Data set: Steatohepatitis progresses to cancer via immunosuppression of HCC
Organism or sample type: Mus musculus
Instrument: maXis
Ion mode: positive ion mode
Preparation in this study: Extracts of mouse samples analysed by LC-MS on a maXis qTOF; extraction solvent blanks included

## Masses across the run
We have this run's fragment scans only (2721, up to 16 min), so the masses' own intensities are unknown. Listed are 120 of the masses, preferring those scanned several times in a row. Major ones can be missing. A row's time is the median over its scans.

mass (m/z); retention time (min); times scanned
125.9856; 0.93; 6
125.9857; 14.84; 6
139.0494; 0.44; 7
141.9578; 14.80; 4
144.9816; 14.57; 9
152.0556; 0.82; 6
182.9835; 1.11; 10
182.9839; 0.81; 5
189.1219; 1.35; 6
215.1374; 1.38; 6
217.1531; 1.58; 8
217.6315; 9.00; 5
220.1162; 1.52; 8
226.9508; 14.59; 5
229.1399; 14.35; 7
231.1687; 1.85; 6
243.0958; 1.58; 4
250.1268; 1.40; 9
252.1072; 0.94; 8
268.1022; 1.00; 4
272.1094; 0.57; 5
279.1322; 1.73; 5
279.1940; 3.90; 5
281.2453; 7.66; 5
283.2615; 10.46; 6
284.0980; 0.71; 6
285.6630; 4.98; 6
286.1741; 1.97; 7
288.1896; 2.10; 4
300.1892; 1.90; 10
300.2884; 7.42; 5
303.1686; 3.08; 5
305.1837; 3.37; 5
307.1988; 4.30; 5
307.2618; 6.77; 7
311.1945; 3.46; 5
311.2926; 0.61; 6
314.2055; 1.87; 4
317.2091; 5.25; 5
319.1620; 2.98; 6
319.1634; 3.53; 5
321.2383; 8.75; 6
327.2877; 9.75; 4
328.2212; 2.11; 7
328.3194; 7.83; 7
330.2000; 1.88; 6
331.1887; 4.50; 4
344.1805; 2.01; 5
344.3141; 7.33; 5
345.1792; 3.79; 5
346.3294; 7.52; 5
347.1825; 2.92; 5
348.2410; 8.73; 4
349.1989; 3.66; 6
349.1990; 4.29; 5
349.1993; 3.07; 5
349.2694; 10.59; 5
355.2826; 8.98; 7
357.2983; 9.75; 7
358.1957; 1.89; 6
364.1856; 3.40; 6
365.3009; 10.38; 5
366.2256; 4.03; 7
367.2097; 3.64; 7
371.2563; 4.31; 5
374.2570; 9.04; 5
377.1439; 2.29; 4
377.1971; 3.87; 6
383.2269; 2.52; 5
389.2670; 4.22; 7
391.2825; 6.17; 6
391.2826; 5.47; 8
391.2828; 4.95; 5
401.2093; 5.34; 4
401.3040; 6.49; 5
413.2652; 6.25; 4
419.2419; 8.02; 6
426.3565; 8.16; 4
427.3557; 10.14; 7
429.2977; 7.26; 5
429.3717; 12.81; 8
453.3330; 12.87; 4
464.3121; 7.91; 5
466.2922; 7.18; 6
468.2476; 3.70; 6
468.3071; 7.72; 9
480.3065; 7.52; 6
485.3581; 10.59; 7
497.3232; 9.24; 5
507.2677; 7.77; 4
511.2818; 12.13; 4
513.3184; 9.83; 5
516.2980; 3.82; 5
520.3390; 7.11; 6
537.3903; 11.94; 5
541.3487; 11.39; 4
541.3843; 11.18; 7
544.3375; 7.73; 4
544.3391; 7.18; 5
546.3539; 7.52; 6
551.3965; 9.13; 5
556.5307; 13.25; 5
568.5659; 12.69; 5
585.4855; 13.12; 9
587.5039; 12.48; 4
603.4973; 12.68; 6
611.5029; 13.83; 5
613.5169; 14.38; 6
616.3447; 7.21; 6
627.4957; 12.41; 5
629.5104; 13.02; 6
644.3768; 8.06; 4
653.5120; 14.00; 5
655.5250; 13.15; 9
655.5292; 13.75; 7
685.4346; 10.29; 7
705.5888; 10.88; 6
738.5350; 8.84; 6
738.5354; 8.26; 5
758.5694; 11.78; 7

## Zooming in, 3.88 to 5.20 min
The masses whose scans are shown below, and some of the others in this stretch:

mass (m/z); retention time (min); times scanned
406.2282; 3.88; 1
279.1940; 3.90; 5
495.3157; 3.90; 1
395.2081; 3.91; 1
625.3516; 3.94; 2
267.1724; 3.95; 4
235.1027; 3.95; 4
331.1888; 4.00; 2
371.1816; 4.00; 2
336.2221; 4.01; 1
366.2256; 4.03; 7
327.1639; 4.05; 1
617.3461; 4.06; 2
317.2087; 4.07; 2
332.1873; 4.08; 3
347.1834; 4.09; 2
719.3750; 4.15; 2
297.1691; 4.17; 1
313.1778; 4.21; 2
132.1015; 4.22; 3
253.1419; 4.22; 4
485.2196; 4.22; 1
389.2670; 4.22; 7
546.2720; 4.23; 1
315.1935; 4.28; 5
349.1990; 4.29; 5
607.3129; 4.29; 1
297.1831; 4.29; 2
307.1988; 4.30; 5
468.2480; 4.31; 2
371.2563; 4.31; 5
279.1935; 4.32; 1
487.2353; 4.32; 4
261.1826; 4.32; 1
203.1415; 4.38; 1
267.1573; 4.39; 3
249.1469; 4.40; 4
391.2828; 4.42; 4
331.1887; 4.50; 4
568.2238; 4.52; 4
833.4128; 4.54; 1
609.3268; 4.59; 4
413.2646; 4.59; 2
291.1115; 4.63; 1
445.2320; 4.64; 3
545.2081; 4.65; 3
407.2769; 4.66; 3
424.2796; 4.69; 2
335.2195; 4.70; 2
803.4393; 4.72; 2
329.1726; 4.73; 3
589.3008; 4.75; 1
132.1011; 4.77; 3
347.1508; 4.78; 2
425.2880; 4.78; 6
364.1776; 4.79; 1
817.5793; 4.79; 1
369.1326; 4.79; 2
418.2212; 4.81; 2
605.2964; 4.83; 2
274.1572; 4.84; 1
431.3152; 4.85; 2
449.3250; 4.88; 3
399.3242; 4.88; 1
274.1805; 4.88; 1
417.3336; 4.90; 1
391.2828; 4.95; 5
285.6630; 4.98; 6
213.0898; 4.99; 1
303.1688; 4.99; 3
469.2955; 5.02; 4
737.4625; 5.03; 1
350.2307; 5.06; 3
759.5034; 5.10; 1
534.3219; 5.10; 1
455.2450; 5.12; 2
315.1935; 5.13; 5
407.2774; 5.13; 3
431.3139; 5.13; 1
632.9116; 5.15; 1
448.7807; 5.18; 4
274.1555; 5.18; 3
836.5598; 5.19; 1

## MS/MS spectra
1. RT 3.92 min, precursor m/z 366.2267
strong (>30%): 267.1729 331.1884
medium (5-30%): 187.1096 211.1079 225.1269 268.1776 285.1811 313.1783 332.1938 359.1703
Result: Ion C20H32NO5+, likely [M+NH4]+ of C20H28O5; structure open. Class: Prenol lipids.
Assigned peaks: 331.1884 C20H27O4+ (loss of H2O + NH3); 313.1783 C20H25O3+ (loss of 2 H2O + NH3); 285.1811 C19H25O2+; 267.1729 C19H23O+; 187.1096 C13H15O+

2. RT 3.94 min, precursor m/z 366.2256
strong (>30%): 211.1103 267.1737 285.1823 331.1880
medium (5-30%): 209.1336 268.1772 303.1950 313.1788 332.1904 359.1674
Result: Ion C20H32NO5+, likely [M+NH4]+ of C20H28O5; structure open. Class: Prenol lipids.
Assigned peaks: 331.1880 C20H27O4+ (loss of H2O + NH3); 313.1788 C20H25O3+ (loss of 2 H2O + NH3); 303.1950 C19H27O3+ (loss of CH5NO2); 285.1823 C19H25O2+; 267.1737 C19H23O+

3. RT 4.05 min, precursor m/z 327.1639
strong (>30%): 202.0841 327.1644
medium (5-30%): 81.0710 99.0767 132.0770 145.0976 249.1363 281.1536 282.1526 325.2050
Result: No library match. No formula scored well. Small ions: 81.0710 C6H9+.

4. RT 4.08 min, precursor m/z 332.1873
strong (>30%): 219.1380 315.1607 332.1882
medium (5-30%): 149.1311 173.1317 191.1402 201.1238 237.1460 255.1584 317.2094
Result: The ion is C16H30NO4S+.
Assigned peaks: 332.1882 C16H30NO4S+ (precursor); 315.1607 C16H27O4S+ (loss of NH3); 255.1584 C14H23O4+ (loss of C2H7NS); 237.1460 C14H21O3+; 191.1402 C13H19O+; 173.1317 C13H17+; 149.1311 C11H17+

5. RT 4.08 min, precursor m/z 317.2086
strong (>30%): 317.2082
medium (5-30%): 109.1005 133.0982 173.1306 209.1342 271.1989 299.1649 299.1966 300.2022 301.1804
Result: Best ion formula, uncertain: C20H29O3+.

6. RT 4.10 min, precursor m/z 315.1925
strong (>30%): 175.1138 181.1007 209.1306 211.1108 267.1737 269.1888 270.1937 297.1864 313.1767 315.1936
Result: The ion is C20H27O3+.
Assigned peaks: 315.1936 C20H27O3+ (precursor); 297.1864 C20H25O2+ (loss of H2O); 269.1888 C19H25O+ (loss of CH2O2); 267.1737 C19H23O+ (loss of CH4O2); 211.1108 C15H15O+; 209.1306 C16H17+; 181.1007 C14H13+

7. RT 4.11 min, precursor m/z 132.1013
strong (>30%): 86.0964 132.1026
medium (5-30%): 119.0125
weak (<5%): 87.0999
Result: Ion C6H14NO2+, likely [M+H]+ of C6H13NO2; structure open. Class: Carboxylic acids and derivatives.
Assigned peaks: 132.1026 C6H14NO2+ (precursor); 86.0964 C5H12N+ (loss of CH2O2)

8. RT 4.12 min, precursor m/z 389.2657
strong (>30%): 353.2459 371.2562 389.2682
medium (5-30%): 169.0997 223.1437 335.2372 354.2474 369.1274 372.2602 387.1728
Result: The ion is C24H37O4+. Class: Steroids and steroid derivatives.
Assigned peaks: 371.2562 C24H35O3+ (loss of H2O); 353.2459 C24H33O2+ (loss of 2 H2O); 335.2372 C24H31O+ (loss of 3 H2O); 169.0997 C13H13+

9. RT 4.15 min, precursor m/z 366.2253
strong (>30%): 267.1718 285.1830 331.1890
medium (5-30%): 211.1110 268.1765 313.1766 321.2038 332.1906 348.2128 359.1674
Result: The ion is C20H32NO5+.
Assigned peaks: 348.2128 C20H30NO4+ (loss of H2O); 331.1890 C20H27O4+ (loss of H2O + NH3); 321.2038 C19H29O4+ (loss of CH3NO); 313.1766 C20H25O3+ (loss of 2 H2O + NH3); 285.1830 C19H25O2+; 267.1718 C19H23O+

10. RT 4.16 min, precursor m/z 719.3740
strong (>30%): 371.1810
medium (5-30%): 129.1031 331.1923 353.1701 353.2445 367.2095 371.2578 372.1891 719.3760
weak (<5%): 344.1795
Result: Best ion formula, uncertain: C40H56NaO10+. Class: Prenol lipids.
Assigned peaks: 719.3760 C40H56NaO10+ (precursor); 331.1923 C20H27O4+

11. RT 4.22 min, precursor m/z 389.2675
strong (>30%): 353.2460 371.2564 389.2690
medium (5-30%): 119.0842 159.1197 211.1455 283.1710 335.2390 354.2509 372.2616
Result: The ion is C24H37O4+. Class: Steroids and steroid derivatives.
Possible structures (probability): 4% 3beta-Hydroxy-11-oxo-5beta-chol-8-en-24-oic Acid, CC(CCC(=O)O)C1CCC2C3=C(C(=O)CC21C)C1(C)CCC(O)CC1CC3 as [M+H]+; 4% 3,12-Diketocholanic acid, CC(CCC(=O)O)C1CCC2C3CCC4CC(=O)CCC4(C)C3CC(=O)C12C as [M+H]+; 3% 3beta,7alpha,12alpha-Trihydroxychol-5-en-24-oic Acid, CC(CCC(=O)O)C1CCC2C3C(O)C=C4CC(O)CCC4(C)C3CC(O)C12C as [M+H-H2O]+; 89% something else
Assigned peaks: 389.2690 C24H37O4+ (precursor); 371.2564 C24H35O3+ (loss of H2O); 353.2460 C24H33O2+ (loss of 2 H2O); 335.2390 C24H31O+ (loss of 3 H2O); 211.1455 C16H19+; 119.0842 C9H11+

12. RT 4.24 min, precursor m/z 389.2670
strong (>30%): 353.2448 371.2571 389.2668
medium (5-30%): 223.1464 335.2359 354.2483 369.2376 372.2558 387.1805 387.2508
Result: The ion is C24H37O4+. Class: Steroids and steroid derivatives.
Possible structures (probability): 4% 3beta-Hydroxy-11-oxo-5beta-chol-8-en-24-oic Acid, CC(CCC(=O)O)C1CCC2C3=C(C(=O)CC21C)C1(C)CCC(O)CC1CC3 as [M+H]+; 4% 3,12-Diketocholanic acid, CC(CCC(=O)O)C1CCC2C3CCC4CC(=O)CCC4(C)C3CC(=O)C12C as [M+H]+; 3% 3beta,7alpha,12alpha-Trihydroxychol-5-en-24-oic Acid, CC(CCC(=O)O)C1CCC2C3C(O)C=C4CC(O)CCC4(C)C3CC(O)C12C as [M+H-H2O]+; 89% something else
Assigned peaks: 389.2668 C24H37O4+ (precursor); 371.2571 C24H35O3+ (loss of H2O); 353.2448 C24H33O2+ (loss of 2 H2O); 335.2359 C24H31O+ (loss of 3 H2O)

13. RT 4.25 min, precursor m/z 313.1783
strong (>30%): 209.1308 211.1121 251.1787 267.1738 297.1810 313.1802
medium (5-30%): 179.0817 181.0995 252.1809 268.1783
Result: The ion is C20H25O3+.
Assigned peaks: 313.1802 C20H25O3+ (precursor); 267.1738 C19H23O+ (loss of CH2O2); 251.1787 C19H23+ (loss of CH2O3); 211.1121 C15H15O+; 209.1308 C16H17+; 181.0995 C14H13+

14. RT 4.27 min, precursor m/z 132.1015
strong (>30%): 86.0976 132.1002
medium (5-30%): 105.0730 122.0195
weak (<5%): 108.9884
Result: Ion C6H14NO2+, likely [M+H]+ of C6H13NO2; structure open. Class: Carboxylic acids and derivatives.
Assigned peaks: 132.1002 C6H14NO2+ (precursor); 86.0976 C5H12N+ (loss of CH2O2)

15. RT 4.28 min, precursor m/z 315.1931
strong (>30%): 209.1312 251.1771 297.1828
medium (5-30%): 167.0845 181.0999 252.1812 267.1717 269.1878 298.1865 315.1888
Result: The ion is C20H27O3+.
Assigned peaks: 297.1828 C20H25O2+ (loss of H2O); 269.1878 C19H25O+ (loss of CH2O2); 267.1717 C19H23O+ (loss of CH4O2); 251.1771 C19H23+ (loss of CH2O2 + H2O); 209.1312 C16H17+; 181.0999 C14H13+; 167.0845 C13H11+

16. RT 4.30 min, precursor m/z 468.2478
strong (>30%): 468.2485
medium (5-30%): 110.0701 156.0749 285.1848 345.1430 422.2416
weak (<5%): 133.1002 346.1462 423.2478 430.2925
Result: Best ion formula, uncertain: C26H34N3O5+.
Assigned peaks: 468.2485 C26H34N3O5+ (precursor); 422.2416 C25H32N3O3+ (loss of CH2O2); 285.1848 C19H25O2+; 156.0749 C6H10N3O2+; 133.1002 C10H13+; 110.0701 C5H8N3+

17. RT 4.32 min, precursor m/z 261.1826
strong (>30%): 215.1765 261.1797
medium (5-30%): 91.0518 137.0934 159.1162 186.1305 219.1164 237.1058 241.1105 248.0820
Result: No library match. No formula scored well. Precursor loses CH2O2 to 215.1765.

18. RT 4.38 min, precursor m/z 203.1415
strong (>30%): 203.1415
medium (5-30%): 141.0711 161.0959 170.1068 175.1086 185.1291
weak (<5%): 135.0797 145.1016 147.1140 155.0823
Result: Best ion formula, uncertain: C14H19O+. This scan alone may not settle the call.

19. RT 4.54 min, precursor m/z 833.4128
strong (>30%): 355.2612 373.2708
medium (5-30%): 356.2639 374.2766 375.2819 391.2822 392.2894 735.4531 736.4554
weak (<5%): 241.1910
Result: Ion C40H65O18+, likely [M+H]+ of C40H64O18; structure open.
Assigned peaks: 391.2822 C24H39O4+; 373.2708 C24H37O3+; 355.2612 C24H35O2+

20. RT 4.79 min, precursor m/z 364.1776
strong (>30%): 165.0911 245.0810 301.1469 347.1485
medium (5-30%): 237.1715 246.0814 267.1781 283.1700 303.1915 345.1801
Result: Ion C16H30NO6S+, likely [M+NH4]+ of C16H26O6S; structure open. This scan alone may not settle the call.
Assigned peaks: 347.1485 C16H27O6S+ (loss of NH3); 301.1469 C15H25O4S+ (loss of CH5NO2); 267.1781 C12H27O6+ (loss of C4H3NS); 245.0810 C11H17O4S+; 165.0911 C10H13O2+

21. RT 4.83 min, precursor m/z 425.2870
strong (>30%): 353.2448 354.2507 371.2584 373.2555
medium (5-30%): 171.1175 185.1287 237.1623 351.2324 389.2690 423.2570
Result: Best ion formula, uncertain: C24H41O6+.

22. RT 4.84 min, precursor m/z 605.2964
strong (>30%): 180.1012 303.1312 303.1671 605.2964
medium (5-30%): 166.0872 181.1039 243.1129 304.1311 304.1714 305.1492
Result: Ion C33H41N4O7+, likely [M+H]+ of C33H40N4O7; structure open. Class: Tetrapyrroles and derivatives. This scan alone may not settle the call.
Assigned peaks: 605.2964 C33H41N4O7+ (precursor); 180.1012 C10H14NO2+; 166.0872 C9H12NO2+

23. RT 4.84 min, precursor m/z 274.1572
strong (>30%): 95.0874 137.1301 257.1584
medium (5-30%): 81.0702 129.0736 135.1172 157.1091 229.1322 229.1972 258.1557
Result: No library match. No formula scored well. Small ions: 135.1172 C10H15+, 81.0702 C6H9+.

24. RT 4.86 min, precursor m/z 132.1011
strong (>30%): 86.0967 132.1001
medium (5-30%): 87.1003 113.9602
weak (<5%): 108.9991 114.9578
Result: Tentatively Leucine, CC(C)CC(N)C(=O)O or a related isomer (C6H13NO2, [M+H]+). Class: Carboxylic acids and derivatives.
Assigned peaks: 132.1001 C6H14NO2+ (precursor); 86.0967 C5H12N+ (loss of CH2O2)

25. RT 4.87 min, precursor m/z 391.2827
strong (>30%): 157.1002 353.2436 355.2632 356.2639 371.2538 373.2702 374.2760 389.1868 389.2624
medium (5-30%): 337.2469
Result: The ion is C24H39O4+.

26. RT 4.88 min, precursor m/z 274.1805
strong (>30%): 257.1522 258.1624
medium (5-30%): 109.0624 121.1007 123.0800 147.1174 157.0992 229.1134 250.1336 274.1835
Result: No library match. Ranked ion formulas (unconfirmed): C17H24NO2+, score 0.78. If right, neutral C17H23NO2, [M+H]+. Assuming C17H24NO2+: peaks explained: 257.1522 C17H21O2+, 157.0992 C12H13+, 147.1174 C11H15+, 123.0800 C8H11O+, 121.1007 C9H13+, 109.0624 C7H9O+. Precursor loses NH3 to 257.1522.

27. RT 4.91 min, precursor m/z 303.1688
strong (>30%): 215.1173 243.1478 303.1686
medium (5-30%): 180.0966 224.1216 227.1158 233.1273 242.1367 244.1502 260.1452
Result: Ion C17H23N2O3+, likely [M+H]+ of C17H22N2O3; structure open.
Assigned peaks: 303.1686 C17H23N2O3+ (precursor); 243.1478 C15H19N2O+ (loss of C2H4O2); 233.1273 C13H17N2O2+ (loss of C4H6O); 227.1158 C14H15N2O+ (loss of C3H8O2); 215.1173 C13H15N2O+ (loss of C4H8O2)

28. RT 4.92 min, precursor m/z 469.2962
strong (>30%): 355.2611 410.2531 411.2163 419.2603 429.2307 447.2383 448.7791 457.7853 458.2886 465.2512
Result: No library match. No formula scored well.

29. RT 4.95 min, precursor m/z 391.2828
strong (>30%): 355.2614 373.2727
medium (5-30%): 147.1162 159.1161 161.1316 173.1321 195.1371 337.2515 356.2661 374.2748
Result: [M+H-H2O]+ of C24H40O5; probably cholic acid, CC(CCC(=O)O)C1CCC2C3C(O)CC4CC(O)CCC4(C)C3CC(O)C12C or a near isomer. Class: Steroids and steroid derivatives.
Possible structures (probability): 36% cholic acid, CC(CCC(=O)O)C1CCC2C3C(O)CC4CC(O)CCC4(C)C3CC(O)C12C as [M+H-H2O]+; 4% CC(CCC(=O)O)C1CCC2C3CCC4CC(O)CCC4(C)C34OC4CC12C as [M+H]+; 4% 3beta-Hydroxy-11-oxo-5beta-cholan-24-oic Acid, CC(CCC(=O)O)C1CCC2C3CCC4CC(O)CCC4(C)C3C(=O)CC12C as [M+H]+; 4% CC(CCC(=O)O)C1CCC2C3C(O)CC4CC(O)CCC4(C)C3C(O)CC12C as [M+H-H2O]+; 4% 3alpha,12alpha,15alpha-Trihydroxy-5beta-cholan-24-oic Acid, CC(CCC(=O)O)C1CC(O)C2C3CCC4CC(O)CCC4(C)C3CC(O)C12C as [M+H-H2O]+; 48% something else
Assigned peaks: 373.2727 C24H37O3+ (loss of H2O); 355.2614 C24H35O2+ (loss of 2 H2O); 337.2515 C24H33O+ (loss of 3 H2O); 195.1371 C12H19O2+; 173.1321 C13H17+; 161.1316 C12H17+; 159.1161 C12H15+; 147.1162 C11H15+

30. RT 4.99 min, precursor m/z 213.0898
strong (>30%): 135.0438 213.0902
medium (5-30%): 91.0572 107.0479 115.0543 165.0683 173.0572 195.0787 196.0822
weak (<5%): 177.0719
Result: Ion C14H13O2+, likely [M+H]+ of C14H12O2; structure open.
Possible structures for C14H12O2 [M+H]+ (probability): 17% Pinosylvin, Oc1cc(O)cc(C=Cc2ccccc2)c1; 5% 2-Benzylbenzoic acid, O=C(O)c1ccccc1Cc1ccccc1; 4% 4-[(E)-2-phenylethenyl]benzene-1,2-diol, Oc1ccc(C=Cc2ccccc2)cc1O; 74% something else
Assigned peaks: 213.0902 C14H13O2+ (precursor); 195.0787 C14H11O+ (loss of H2O); 173.0572 C11H9O2+ (loss of C3H4); 165.0683 C13H9+ (loss of CH4O2); 135.0438 C8H7O2+ (loss of C6H6); 115.0543 C9H7+ (loss of C5H6O2); 107.0479 C7H7O+

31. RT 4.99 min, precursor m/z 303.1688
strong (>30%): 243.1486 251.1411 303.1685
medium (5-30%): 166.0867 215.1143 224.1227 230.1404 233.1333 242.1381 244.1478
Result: Best ion formula, uncertain: C17H23N2O3+. This scan alone may not settle the call.

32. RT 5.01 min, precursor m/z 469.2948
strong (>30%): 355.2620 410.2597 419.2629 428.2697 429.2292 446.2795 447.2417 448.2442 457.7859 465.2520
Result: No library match. No formula scored well.

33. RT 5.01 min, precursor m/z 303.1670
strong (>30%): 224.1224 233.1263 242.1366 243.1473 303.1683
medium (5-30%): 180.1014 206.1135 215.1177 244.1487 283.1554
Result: Best ion formula, uncertain: C17H23N2O3+. This scan alone may not settle the call.

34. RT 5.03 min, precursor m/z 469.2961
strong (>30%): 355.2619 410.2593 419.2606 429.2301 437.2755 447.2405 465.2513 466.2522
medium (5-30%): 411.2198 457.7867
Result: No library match. No formula scored well.

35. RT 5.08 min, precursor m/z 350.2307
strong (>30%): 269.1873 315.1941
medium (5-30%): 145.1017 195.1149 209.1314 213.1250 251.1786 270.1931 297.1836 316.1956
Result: Tentatively CC(C)(O)c1ccc2c(c1)C(O)CC1C(C)(C(=O)O)CCCC21C or a related isomer (C20H28O4, [M+NH4]+).
Possible structures for C20H28O4 [M+NH4]+ (probability): 27% CC(C)(O)c1ccc2c(c1)C(O)CC1C(C)(C(=O)O)CCCC21C; 12% CC(CO)c1ccc2c(c1)C(O)CC1C(C)(C(=O)O)CCCC21C; 5% 1beta,7beta-Dihydroxydehydroabietic acid, CC(C)c1ccc2c(c1)C(O)CC1C(C)(C(=O)O)CCC(O)C21C; 3% CC(C)(O)c1ccc2c(c1)CCC1C(C)(C(=O)O)CCC(O)C21C; 3% CC(O)(CO)c1ccc2c(c1)CCC1C(C)(C(=O)O)CCCC21C; 50% something else
Assigned peaks: 315.1941 C20H27O3+ (loss of H2O + NH3); 297.1836 C20H25O2+ (loss of 2 H2O + NH3); 269.1873 C19H25O+; 251.1786 C19H23+; 145.1017 C11H13+

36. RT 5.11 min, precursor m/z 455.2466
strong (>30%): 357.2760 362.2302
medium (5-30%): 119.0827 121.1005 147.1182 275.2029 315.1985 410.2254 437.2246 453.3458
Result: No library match. No formula scored well. Precursor loses CH3NO to 410.2254.

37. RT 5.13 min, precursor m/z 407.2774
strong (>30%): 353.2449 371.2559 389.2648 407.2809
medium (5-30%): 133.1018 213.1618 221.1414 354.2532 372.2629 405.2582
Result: Ion C24H39O5+, likely [M+H]+ of C24H38O5; structure open. Class: Steroids and steroid derivatives.
Possible structures for C24H38O5 [M+H]+ (probability): 36% 7-Ketodeoxycholic acid, CC(CCC(=O)O)C1CCC2C3C(=O)CC4CC(O)CCC4(C)C3CC(O)C12C; 5% 3alpha,9alpha-Dihydroxy-11-oxo-5beta-cholan-24-oic Acid, CC(CCC(=O)O)C1CCC2C3CCC4CC(O)CCC4(C)C3(O)C(=O)CC12C; 5% 3alpha,12beta-Dihydroxy-11-oxo-5beta-cholan-24-oic Acid, CC(CCC(=O)O)C1CCC2C3CCC4CC(O)CCC4(C)C3C(=O)C(O)C12C; 54% something else
Assigned peaks: 407.2809 C24H39O5+ (precursor); 389.2648 C24H37O4+ (loss of H2O); 371.2559 C24H35O3+ (loss of 2 H2O); 353.2449 C24H33O2+ (loss of 3 H2O); 213.1618 C16H21+; 133.1018 C10H13+

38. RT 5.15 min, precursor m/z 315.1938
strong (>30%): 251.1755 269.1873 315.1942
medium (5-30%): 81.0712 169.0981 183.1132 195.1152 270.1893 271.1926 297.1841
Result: Ion C20H27O3+, likely [M+H]+ of C20H26O3; structure open. Class: Prenol lipids.
Assigned peaks: 315.1942 C20H27O3+ (precursor); 297.1841 C20H25O2+ (loss of H2O); 269.1873 C19H25O+ (loss of CH2O2); 251.1755 C19H23+ (loss of CH2O2 + H2O); 195.1152 C15H15+; 81.0712 C6H9+

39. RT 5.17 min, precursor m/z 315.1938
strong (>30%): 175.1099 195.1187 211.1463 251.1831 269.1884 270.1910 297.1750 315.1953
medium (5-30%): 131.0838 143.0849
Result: Ion C20H27O3+, likely [M+H]+ of C20H26O3; structure open.

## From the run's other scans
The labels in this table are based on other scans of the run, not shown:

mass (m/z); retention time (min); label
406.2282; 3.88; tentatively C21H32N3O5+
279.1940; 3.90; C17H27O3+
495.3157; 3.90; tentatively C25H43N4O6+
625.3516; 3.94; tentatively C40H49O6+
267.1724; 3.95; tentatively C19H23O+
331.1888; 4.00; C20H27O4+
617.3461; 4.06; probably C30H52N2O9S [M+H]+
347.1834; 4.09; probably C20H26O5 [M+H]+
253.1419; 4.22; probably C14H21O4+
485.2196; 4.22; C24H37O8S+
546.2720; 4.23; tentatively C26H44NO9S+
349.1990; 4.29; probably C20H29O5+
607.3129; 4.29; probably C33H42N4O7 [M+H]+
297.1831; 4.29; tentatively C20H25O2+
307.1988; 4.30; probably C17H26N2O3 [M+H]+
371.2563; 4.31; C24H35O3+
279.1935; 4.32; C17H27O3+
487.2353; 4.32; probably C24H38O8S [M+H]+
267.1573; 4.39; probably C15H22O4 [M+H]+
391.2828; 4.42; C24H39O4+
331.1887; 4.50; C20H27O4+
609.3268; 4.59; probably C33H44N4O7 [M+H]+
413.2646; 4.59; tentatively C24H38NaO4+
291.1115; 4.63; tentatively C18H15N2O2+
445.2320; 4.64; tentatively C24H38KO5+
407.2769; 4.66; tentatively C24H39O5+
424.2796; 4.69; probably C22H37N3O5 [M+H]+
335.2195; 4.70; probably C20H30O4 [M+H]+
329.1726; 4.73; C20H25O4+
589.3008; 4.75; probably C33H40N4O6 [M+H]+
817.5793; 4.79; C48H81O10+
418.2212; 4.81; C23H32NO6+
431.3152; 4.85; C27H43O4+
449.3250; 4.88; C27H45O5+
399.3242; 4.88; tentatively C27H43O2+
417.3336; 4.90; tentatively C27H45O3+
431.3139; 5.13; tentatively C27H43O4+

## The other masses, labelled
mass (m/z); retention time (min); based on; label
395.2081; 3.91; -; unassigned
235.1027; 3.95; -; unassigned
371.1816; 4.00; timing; probably [M+Na]+ of the molecule that gives 366.2256 (C20H28O5)
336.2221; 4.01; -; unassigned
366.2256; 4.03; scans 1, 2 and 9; probably C20H28O5 [M+NH4]+
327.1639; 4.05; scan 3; unassigned
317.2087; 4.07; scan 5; tentatively C20H29O3+
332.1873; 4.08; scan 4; C16H30NO4S+
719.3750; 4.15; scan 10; tentatively C40H56NaO10+
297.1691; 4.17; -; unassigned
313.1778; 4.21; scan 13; C20H25O3+
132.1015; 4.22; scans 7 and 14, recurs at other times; probably C6H13NO2 [M+H]+ (perhaps background, or a peak's tail)
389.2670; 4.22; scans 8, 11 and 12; C24H37O4+
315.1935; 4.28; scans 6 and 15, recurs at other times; C20H27O3+ (perhaps background, or a peak's tail)
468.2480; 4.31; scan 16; tentatively C26H34N3O5+
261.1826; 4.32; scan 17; unassigned
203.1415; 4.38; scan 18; tentatively C14H19O+
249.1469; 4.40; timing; probably [M+H-H2O]+ of the molecule that gives 267.1573 (C15H22O4)
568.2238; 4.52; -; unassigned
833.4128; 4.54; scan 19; probably C40H64O18 [M+H]+
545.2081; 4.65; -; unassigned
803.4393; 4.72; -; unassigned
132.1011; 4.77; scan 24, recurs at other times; tentatively Leucine or an isomer, C6H13NO2 [M+H]+ (perhaps background, or a peak's tail)
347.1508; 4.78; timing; probably [M+H]+ of the molecule that gives 364.1776 (C16H26O6S)
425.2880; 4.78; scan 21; tentatively C24H41O6+
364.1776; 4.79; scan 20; probably C16H26O6S [M+NH4]+
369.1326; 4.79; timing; probably [M+Na]+ of the molecule that gives 364.1776 (C16H26O6S)
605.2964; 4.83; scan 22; probably C33H40N4O7 [M+H]+
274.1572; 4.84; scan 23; unassigned
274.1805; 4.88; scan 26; unassigned
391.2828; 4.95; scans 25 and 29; likely cholic acid or an isomer, C24H40O5 [M+H-H2O]+
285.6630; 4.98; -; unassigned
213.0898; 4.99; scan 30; probably C14H12O2 [M+H]+
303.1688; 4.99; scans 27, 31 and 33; probably C17H22N2O3 [M+H]+
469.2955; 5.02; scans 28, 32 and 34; unassigned
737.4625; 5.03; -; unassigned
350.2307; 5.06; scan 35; tentatively CC(C)(O)c1ccc2c(c1)C(O)CC1C(C)(C(=O)O)CCCC21C or an isomer, C20H28O4 [M+NH4]+
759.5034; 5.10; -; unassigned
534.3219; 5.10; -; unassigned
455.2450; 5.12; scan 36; unassigned
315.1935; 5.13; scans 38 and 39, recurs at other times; probably C20H26O3 [M+H]+ (perhaps background, or a peak's tail)
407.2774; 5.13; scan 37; probably C24H38O5 [M+H]+
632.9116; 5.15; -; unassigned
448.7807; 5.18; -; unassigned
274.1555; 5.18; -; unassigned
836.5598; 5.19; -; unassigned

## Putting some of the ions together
- At 4.03 min, 2 masses probably come from one molecule, C20H28O5: 366.2256 [M+NH4]+ and 371.1816 [M+Na]+.
- At 4.39 min, 2 masses probably come from one molecule, C15H22O4: 267.1573 [M+H]+ and 249.1469 [M+H-H2O]+.
- At 4.79 min, 3 masses probably come from one molecule, C16H26O6S: 364.1776 [M+NH4]+, 347.1508 [M+H]+ and 369.1326 [M+Na]+.